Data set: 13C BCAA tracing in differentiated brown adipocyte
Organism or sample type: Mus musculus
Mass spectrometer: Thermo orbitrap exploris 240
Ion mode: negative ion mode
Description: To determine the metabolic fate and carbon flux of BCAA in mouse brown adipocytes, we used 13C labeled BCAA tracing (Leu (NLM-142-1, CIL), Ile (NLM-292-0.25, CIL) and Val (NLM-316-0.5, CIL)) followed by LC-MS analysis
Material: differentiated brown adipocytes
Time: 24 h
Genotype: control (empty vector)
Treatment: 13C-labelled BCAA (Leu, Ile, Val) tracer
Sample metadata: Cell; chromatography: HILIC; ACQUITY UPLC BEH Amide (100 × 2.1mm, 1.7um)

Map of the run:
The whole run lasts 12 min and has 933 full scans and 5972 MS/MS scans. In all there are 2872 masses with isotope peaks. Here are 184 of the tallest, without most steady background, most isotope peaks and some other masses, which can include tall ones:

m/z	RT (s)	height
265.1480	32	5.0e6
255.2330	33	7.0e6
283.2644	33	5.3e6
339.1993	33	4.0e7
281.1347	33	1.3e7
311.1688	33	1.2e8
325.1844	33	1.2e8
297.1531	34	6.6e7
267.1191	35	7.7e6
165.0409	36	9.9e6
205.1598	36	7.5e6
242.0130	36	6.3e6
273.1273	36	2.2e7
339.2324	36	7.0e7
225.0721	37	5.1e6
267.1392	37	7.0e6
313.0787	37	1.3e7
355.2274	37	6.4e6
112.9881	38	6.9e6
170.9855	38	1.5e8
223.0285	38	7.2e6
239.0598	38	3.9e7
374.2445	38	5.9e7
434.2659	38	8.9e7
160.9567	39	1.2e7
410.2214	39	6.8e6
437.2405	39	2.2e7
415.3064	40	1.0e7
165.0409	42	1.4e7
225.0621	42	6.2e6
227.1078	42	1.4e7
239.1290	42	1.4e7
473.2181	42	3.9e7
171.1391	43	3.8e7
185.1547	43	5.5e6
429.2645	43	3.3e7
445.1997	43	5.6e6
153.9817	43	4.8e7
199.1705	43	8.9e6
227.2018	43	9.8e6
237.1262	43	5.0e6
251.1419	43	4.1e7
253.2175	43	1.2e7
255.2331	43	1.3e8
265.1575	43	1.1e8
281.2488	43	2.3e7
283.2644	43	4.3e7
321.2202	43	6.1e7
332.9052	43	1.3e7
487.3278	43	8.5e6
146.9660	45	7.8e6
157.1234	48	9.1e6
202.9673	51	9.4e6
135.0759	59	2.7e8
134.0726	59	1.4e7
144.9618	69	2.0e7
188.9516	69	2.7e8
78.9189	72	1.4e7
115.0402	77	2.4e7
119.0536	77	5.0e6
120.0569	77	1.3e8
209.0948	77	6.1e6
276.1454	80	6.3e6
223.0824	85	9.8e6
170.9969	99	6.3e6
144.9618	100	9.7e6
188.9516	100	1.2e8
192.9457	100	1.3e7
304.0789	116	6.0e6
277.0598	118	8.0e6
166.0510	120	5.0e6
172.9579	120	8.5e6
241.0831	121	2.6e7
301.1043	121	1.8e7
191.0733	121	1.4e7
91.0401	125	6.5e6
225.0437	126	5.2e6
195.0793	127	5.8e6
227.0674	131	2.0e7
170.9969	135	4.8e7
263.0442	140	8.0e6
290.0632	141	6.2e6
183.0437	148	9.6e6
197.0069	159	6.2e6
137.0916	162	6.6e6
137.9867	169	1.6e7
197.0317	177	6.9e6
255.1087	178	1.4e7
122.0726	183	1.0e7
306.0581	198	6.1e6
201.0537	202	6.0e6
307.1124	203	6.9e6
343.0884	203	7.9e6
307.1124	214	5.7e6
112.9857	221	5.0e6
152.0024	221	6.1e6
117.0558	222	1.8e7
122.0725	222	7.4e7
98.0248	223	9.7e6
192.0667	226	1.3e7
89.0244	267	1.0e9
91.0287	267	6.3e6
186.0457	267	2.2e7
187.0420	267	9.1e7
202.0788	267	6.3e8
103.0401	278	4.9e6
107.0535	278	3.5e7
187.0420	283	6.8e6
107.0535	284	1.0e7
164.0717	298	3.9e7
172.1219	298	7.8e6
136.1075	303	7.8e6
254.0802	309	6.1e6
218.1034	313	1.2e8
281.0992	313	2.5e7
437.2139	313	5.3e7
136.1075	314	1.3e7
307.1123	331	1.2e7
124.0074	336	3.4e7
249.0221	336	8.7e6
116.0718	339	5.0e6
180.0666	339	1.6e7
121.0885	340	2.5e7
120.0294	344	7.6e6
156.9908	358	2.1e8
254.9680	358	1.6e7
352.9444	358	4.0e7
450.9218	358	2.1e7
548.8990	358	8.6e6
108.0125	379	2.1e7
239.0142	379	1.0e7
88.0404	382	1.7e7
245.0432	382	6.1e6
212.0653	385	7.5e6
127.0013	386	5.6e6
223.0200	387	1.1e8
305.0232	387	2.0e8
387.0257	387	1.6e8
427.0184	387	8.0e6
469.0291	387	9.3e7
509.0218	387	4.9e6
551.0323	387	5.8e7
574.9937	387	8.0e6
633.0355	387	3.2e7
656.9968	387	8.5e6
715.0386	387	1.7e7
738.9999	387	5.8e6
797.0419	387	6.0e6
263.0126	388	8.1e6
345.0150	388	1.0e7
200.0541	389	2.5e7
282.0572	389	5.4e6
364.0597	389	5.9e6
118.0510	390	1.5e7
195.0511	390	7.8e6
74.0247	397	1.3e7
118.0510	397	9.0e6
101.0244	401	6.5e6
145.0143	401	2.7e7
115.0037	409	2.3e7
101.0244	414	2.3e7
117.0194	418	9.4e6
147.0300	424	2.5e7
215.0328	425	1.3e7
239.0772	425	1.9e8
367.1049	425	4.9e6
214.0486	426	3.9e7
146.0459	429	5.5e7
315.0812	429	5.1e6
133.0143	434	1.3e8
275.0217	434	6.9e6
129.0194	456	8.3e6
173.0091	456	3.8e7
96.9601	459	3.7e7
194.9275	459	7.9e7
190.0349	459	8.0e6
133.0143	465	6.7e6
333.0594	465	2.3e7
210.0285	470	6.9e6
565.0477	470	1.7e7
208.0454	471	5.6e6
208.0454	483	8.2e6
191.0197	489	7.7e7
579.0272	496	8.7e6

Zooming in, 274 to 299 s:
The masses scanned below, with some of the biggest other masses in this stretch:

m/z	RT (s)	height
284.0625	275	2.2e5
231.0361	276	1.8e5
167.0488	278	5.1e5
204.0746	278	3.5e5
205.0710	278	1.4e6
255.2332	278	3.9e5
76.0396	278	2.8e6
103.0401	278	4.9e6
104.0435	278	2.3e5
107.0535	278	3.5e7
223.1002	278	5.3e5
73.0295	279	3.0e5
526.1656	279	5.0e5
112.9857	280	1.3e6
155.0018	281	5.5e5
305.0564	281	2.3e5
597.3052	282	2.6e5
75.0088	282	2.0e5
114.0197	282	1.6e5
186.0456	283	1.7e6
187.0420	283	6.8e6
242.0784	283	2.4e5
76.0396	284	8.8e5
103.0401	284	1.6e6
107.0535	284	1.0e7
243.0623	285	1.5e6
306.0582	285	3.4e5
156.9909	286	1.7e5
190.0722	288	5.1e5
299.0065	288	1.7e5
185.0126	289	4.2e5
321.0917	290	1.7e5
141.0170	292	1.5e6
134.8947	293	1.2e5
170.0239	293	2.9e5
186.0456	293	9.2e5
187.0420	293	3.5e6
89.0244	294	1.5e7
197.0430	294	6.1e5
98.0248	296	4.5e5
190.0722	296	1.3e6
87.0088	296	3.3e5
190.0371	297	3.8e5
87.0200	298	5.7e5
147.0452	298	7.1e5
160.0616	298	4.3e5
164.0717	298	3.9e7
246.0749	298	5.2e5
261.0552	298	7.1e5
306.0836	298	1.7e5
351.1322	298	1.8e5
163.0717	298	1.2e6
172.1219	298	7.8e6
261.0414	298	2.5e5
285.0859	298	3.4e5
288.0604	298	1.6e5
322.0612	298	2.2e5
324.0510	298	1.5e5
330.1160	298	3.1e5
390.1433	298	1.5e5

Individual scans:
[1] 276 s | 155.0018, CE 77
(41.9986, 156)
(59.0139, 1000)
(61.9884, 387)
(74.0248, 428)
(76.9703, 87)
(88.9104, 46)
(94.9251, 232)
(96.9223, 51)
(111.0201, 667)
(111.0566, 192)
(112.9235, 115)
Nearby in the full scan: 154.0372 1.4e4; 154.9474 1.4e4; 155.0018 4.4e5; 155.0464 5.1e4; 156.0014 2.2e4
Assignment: Tentative composition C3H7O5S-. This scan alone may not settle the call. Much of the strong signal is not assigned to this ion.

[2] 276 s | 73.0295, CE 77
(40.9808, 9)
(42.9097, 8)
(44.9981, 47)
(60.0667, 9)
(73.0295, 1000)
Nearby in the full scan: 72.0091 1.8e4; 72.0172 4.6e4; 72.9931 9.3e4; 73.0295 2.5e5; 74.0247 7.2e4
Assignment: The ion is C3H5O2-.
Annotated peaks:
  73.0295 C3H5O2- (precursor)
  44.9981 CHO2-
Structure candidates for C3H6O2 [M-H]-, most likely first:
  propionate, CCC(=O)O (28%)
  other (72%)

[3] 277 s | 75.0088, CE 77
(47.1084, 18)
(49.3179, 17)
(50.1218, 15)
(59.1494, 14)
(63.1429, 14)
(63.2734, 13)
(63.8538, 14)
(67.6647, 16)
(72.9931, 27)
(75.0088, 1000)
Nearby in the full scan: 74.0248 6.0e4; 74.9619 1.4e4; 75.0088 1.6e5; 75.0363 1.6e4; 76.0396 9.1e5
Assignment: The ion is C2H3O3-. This scan alone may not settle the call.

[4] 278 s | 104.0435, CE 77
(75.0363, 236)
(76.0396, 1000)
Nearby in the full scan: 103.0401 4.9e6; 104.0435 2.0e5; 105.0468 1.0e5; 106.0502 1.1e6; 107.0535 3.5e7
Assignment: The ion is C4H7O3-. What was isolated is the M+1 isotope of that ion.

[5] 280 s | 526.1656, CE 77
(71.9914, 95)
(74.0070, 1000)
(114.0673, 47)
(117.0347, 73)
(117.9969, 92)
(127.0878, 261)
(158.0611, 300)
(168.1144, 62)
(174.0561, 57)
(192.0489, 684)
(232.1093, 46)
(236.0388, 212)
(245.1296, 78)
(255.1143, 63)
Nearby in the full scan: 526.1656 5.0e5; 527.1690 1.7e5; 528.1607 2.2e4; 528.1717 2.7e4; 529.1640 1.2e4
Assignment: C26H28N3O7S-; most likely C26H29N3O7S as [M-H]-. No structure assigned.
Annotated peaks:
  255.1143 C15H15N2O2-
  245.1296 C14H17N2O2-
  236.0388 C11H10NO3S-
  232.1093 C12H14N3O2-
  192.0489 C10H10NOS-
  174.0561 C10H8NO2-
  168.1144 C8H14N3O-
  158.0611 C10H8NO-
  127.0878 C6H11N2O-
  117.9969 C3H4NO2S-
  117.0347 C8H5O-
  114.0673 C4H8N3O-
  74.0070 C2H4NS-
  71.9914 C2H2NS-

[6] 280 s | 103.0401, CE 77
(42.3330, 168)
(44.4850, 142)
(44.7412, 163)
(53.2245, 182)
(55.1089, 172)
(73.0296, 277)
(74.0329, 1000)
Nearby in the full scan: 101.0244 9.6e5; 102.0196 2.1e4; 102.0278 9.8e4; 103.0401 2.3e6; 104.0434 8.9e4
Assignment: The ion is C4H7O3-. This scan alone may not settle the call. Much of the strong signal is not assigned to this ion.

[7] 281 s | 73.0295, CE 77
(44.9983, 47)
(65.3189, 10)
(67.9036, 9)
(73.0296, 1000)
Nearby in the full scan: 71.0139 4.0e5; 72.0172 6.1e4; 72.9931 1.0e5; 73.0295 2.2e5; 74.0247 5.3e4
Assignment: The ion is C3H5O2-. This scan alone may not settle the call.
Annotated peaks:
  73.0296 C3H5O2- (precursor)
  44.9983 CHO2-
Structure candidates, most likely first:
  propionate, CCC(=O)O as [M-H]- (10%)
  Hydroxyacetone, CC(=O)CO as [M-H]- (5%)
  Glycerol, OCC(O)CO as [M-H-H2O]- (3%)
  Methyl acetate, COC(C)=O as [M-H]- (3%)
  other (79%)

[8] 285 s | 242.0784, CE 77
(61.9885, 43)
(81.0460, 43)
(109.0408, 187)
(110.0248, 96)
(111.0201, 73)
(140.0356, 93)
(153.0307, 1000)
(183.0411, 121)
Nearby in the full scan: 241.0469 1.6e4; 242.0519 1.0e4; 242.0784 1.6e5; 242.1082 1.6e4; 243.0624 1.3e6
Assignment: Tentatively NCC1OC(c2c[nH]c(=O)[nH]c2=O)C(O)C1O (C9H13N3O5, [M-H]-).
Annotated peaks:
  183.0411 C7H7N2O4-
  153.0307 C6H5N2O3-
  140.0356 C6H6NO3-
  111.0201 C4H3N2O2-
  110.0248 C5H4NO2-
  109.0408 C5H5N2O-
  81.0460 C4H5N2-
Structure candidates for C9H13N3O5 [M-H]-, most likely first:
  NCC1OC(c2c[nH]c(=O)[nH]c2=O)C(O)C1O (59%)
  O=c1[nH]cc(C2NC(CO)C(O)C2O)c(=O)[nH]1 (8%)
  CC(=O)NCC(O)C(O)c1cc(=O)[nH][nH]c1=O (3%)
  other (30%)

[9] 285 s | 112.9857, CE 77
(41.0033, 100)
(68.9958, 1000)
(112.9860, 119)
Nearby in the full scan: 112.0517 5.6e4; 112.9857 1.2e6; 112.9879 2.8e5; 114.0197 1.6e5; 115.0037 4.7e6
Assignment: [M-H]- of C2HF3O2, probably Trifluoroacetic acid, O=C(O)C(F)(F)F. Class: Carboxylic acids and derivatives.
Annotated peaks:
  112.9860 C2F3O2- (precursor)
  68.9958 CF3-
Structure candidates for C2HF3O2 [M-H]-, most likely first:
  Trifluoroacetic acid, O=C(O)C(F)(F)F (82%)
  other (18%)

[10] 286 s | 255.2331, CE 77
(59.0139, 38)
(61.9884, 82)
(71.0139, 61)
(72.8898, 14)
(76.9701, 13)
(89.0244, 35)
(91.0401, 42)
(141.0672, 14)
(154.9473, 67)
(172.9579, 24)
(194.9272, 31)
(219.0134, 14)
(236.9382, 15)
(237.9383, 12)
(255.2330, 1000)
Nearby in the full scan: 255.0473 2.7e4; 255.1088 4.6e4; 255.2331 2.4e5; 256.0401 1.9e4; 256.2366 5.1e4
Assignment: Tentative composition C16H31O2-.

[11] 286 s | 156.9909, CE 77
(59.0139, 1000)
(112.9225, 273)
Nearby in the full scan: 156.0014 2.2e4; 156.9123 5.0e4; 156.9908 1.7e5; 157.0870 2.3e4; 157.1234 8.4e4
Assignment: Precursor loses H3PO4 to 59.0139. Small ions: 59.0139 C2H3O2-. No formula scored well. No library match. The spectrum may be mixed.

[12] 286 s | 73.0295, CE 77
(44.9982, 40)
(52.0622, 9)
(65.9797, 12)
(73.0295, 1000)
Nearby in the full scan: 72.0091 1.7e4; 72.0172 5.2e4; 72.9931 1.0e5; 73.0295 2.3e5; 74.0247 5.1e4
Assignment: The ion is C3H5O2-.
Annotated peaks:
  73.0295 C3H5O2- (precursor)
  44.9982 CHO2-
Structure candidates for C3H6O2 [M-H]-, most likely first:
  propionate, CCC(=O)O (28%)
  other (72%)

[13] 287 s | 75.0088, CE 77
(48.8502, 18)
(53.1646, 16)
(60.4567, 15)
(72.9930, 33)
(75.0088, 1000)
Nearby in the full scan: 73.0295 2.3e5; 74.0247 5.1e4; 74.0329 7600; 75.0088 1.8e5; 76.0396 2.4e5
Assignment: The ion is C2H3O3-. This scan alone may not settle the call.

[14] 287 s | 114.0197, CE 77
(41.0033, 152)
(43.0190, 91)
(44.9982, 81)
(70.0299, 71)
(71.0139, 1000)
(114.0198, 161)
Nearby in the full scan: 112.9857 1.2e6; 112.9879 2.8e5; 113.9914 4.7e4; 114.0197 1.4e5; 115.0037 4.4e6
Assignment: C4H4NO3-; most likely C4H5NO3 as [M-H]-. No structure assigned.
Annotated peaks:
  114.0198 C4H4NO3- (precursor)
  71.0139 C3H3O2-
  70.0299 C3H4NO-
  44.9982 CHO2-
  43.0190 C2H3O-
  41.0033 C2HO-
Structure candidates for C4H5NO3 [M-H]-, most likely first:
  4-oxoazetidine-2-carboxylic acid, O=C1CC(C(=O)O)N1 (7%)
  4-hydroxy-5-methyl-1,2-oxazol-3-one, Cc1o[nH]c(=O)c1O (4%)
  2H-oxazine-3,4-diol, OC1=C(O)NOC=C1 (4%)
  4,5-dihydro-1,2-oxazole-5-carboxylic acid, O=C(O)C1CC=NO1 (3%)
  other (82%)

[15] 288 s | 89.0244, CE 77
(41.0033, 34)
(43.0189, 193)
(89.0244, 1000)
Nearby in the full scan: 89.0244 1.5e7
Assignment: The ion is C3H5O3-. May be an in-source fragment.
Annotated peaks:
  89.0244 C3H5O3- (precursor)
  43.0189 C2H3O-
  41.0033 C2HO-

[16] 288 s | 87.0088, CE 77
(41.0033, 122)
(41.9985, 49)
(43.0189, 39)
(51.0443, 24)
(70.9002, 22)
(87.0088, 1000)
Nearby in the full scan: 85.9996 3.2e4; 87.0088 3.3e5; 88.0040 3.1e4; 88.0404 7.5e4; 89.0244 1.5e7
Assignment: The ion is C3H3O3-.
Annotated peaks:
  87.0088 C3H3O3- (precursor)
  43.0189 C2H3O-
  41.0033 C2HO-

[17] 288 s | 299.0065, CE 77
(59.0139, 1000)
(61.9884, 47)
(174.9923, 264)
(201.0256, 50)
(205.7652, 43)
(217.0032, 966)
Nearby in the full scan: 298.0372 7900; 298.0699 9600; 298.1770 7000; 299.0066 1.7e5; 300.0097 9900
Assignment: Tentative composition C6H10F3O8S-. Another ion of the same compound would help confirm this.
Annotated peaks:
  217.0032 C4H9O8S-
  174.9923 C2H7O7S-
  59.0139 C2H3O2-

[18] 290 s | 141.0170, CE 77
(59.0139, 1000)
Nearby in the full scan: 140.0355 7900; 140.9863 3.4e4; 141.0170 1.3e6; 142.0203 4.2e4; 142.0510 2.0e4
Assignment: C4H6NaO4-; most likely C4H8O4 as [M+Na-2H]-. No structure assigned. Another ion of the same compound would help confirm this.
Annotated peaks:
  59.0139 C2H3O2-

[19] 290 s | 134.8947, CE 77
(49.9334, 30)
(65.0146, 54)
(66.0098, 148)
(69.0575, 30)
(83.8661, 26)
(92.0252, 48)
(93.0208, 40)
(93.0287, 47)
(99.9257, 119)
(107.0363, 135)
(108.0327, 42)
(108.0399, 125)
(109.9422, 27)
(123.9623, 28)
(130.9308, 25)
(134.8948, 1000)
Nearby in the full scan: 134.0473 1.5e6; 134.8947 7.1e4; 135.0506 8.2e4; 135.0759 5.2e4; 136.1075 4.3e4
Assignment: No formula scored well. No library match. The spectrum may be mixed.

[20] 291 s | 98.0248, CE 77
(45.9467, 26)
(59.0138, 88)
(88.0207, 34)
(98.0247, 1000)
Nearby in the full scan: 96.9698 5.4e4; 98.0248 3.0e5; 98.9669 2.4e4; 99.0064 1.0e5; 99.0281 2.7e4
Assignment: C4H4NO2-; most likely C4H5NO2 as [M-H]-. No structure assigned.
Annotated peaks:
  98.0247 C4H4NO2- (precursor)
  59.0138 C2H3O2-
Structure candidates for C4H5NO2 [M-H]-, most likely first:
  Succinimide, O=C1CCC(=O)N1 (28%)
  isocyano propanoate, [C-]#[N+]OC(=O)CC (4%)
  other (68%)

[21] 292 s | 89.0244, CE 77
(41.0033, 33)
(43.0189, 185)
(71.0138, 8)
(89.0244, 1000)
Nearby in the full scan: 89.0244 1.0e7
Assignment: The ion is C3H5O3-. May be an in-source fragment.
Annotated peaks:
  89.0244 C3H5O3- (precursor)
  71.0138 C3H3O2-
  43.0189 C2H3O-
  41.0033 C2HO-

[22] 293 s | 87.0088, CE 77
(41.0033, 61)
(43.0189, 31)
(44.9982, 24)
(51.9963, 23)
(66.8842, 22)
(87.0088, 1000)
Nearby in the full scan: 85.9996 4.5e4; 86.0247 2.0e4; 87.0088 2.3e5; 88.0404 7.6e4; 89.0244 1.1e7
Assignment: The ion is C3H3O3-.
Annotated peaks:
  87.0088 C3H3O3- (precursor)
  51.9963 C3O-•
  44.9982 CHO2-
  43.0189 C2H3O-
  41.0033 C2HO-

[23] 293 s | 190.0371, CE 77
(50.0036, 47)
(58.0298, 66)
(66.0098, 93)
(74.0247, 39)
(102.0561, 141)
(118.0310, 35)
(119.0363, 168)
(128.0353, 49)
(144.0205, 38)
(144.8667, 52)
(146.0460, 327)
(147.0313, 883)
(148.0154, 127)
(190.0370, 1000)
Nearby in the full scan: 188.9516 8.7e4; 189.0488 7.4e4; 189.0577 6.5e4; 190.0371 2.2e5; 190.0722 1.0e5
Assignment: The ion is C7H4N5O2-.
Annotated peaks:
  190.0370 C7H4N5O2- (precursor)
  119.0363 C5H3N4-
  50.0036 C3N-

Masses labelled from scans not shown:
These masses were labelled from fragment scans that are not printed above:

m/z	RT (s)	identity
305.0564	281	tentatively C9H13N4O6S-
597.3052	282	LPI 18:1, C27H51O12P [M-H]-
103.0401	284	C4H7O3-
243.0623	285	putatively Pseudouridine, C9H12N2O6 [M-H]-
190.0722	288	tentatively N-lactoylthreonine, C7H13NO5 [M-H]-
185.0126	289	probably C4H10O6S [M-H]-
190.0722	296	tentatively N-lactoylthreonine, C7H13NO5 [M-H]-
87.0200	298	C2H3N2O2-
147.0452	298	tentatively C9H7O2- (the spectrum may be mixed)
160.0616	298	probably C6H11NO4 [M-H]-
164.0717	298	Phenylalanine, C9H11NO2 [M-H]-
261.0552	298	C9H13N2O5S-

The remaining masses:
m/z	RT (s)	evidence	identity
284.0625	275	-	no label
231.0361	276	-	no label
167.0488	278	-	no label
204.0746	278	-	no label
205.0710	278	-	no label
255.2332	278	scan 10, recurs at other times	tentatively C16H31O2- (perhaps background, or a peak's tail)
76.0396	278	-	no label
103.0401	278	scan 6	probably C4H7O3- (the spectrum may be mixed)
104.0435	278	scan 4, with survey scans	probably an isotope peak of 103.0401
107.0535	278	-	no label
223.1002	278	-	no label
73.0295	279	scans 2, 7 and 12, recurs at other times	C3H5O2- (perhaps background, or a peak's tail)
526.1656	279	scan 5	probably C26H29N3O7S [M-H]-
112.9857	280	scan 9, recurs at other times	likely Trifluoroacetic acid, C2HF3O2 [M-H]-, usually a lab contaminant (perhaps background, or a peak's tail)
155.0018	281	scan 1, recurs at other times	tentatively C3H7O5S- (the spectrum may be mixed) (perhaps background, or a peak's tail)
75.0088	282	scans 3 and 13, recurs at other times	probably C2H3O3- (perhaps background, or a peak's tail)
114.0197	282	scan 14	probably C4H5NO3 [M-H]-
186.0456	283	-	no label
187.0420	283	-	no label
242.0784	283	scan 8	tentatively NCC1OC(c2c[nH]c(=O)[nH]c2=O)C(O)C1O, C9H13N3O5 [M-H]-
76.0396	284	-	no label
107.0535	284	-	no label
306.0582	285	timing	probably [M+NO3]- of the molecule that gives 243.0623 (putatively Pseudouridine)
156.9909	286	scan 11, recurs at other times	no label (perhaps background, or a peak's tail)
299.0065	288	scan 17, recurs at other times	tentatively C6H10F3O8S- (perhaps background, or a peak's tail)
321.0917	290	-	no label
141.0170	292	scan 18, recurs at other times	probably C4H8O4 [M+Na-2H]- (perhaps background, or a peak's tail)
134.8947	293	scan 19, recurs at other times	no label (perhaps background, or a peak's tail)
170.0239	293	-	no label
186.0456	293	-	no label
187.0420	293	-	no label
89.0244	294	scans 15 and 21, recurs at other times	C3H5O3- (perhaps background, or a peak's tail)
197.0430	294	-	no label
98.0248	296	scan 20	probably C4H5NO2 [M-H]-
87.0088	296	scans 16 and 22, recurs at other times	C3H3O3- (perhaps background, or a peak's tail)
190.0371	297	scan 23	C7H4N5O2-
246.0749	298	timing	probably [M-H+CH3COONa]- of the molecule that gives 164.0717 (Phenylalanine)
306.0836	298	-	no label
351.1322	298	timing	probably [2M+Na-2H]- of the molecule that gives 164.0717 (Phenylalanine)
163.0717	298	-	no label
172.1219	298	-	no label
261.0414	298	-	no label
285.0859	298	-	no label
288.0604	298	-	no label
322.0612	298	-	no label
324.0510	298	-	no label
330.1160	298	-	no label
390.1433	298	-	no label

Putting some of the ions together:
- At 285 s, 2 masses probably come from one molecule, putatively Pseudouridine (C9H12N2O6): 243.0623 [M-H]- and 306.0582 [M+NO3]-.
- At 298 s, 3 masses probably come from one molecule, Phenylalanine (C9H11NO2): 164.0717 [M-H]-, 246.0749 [M-H+CH3COONa]- and 351.1322 [2M+Na-2H]-.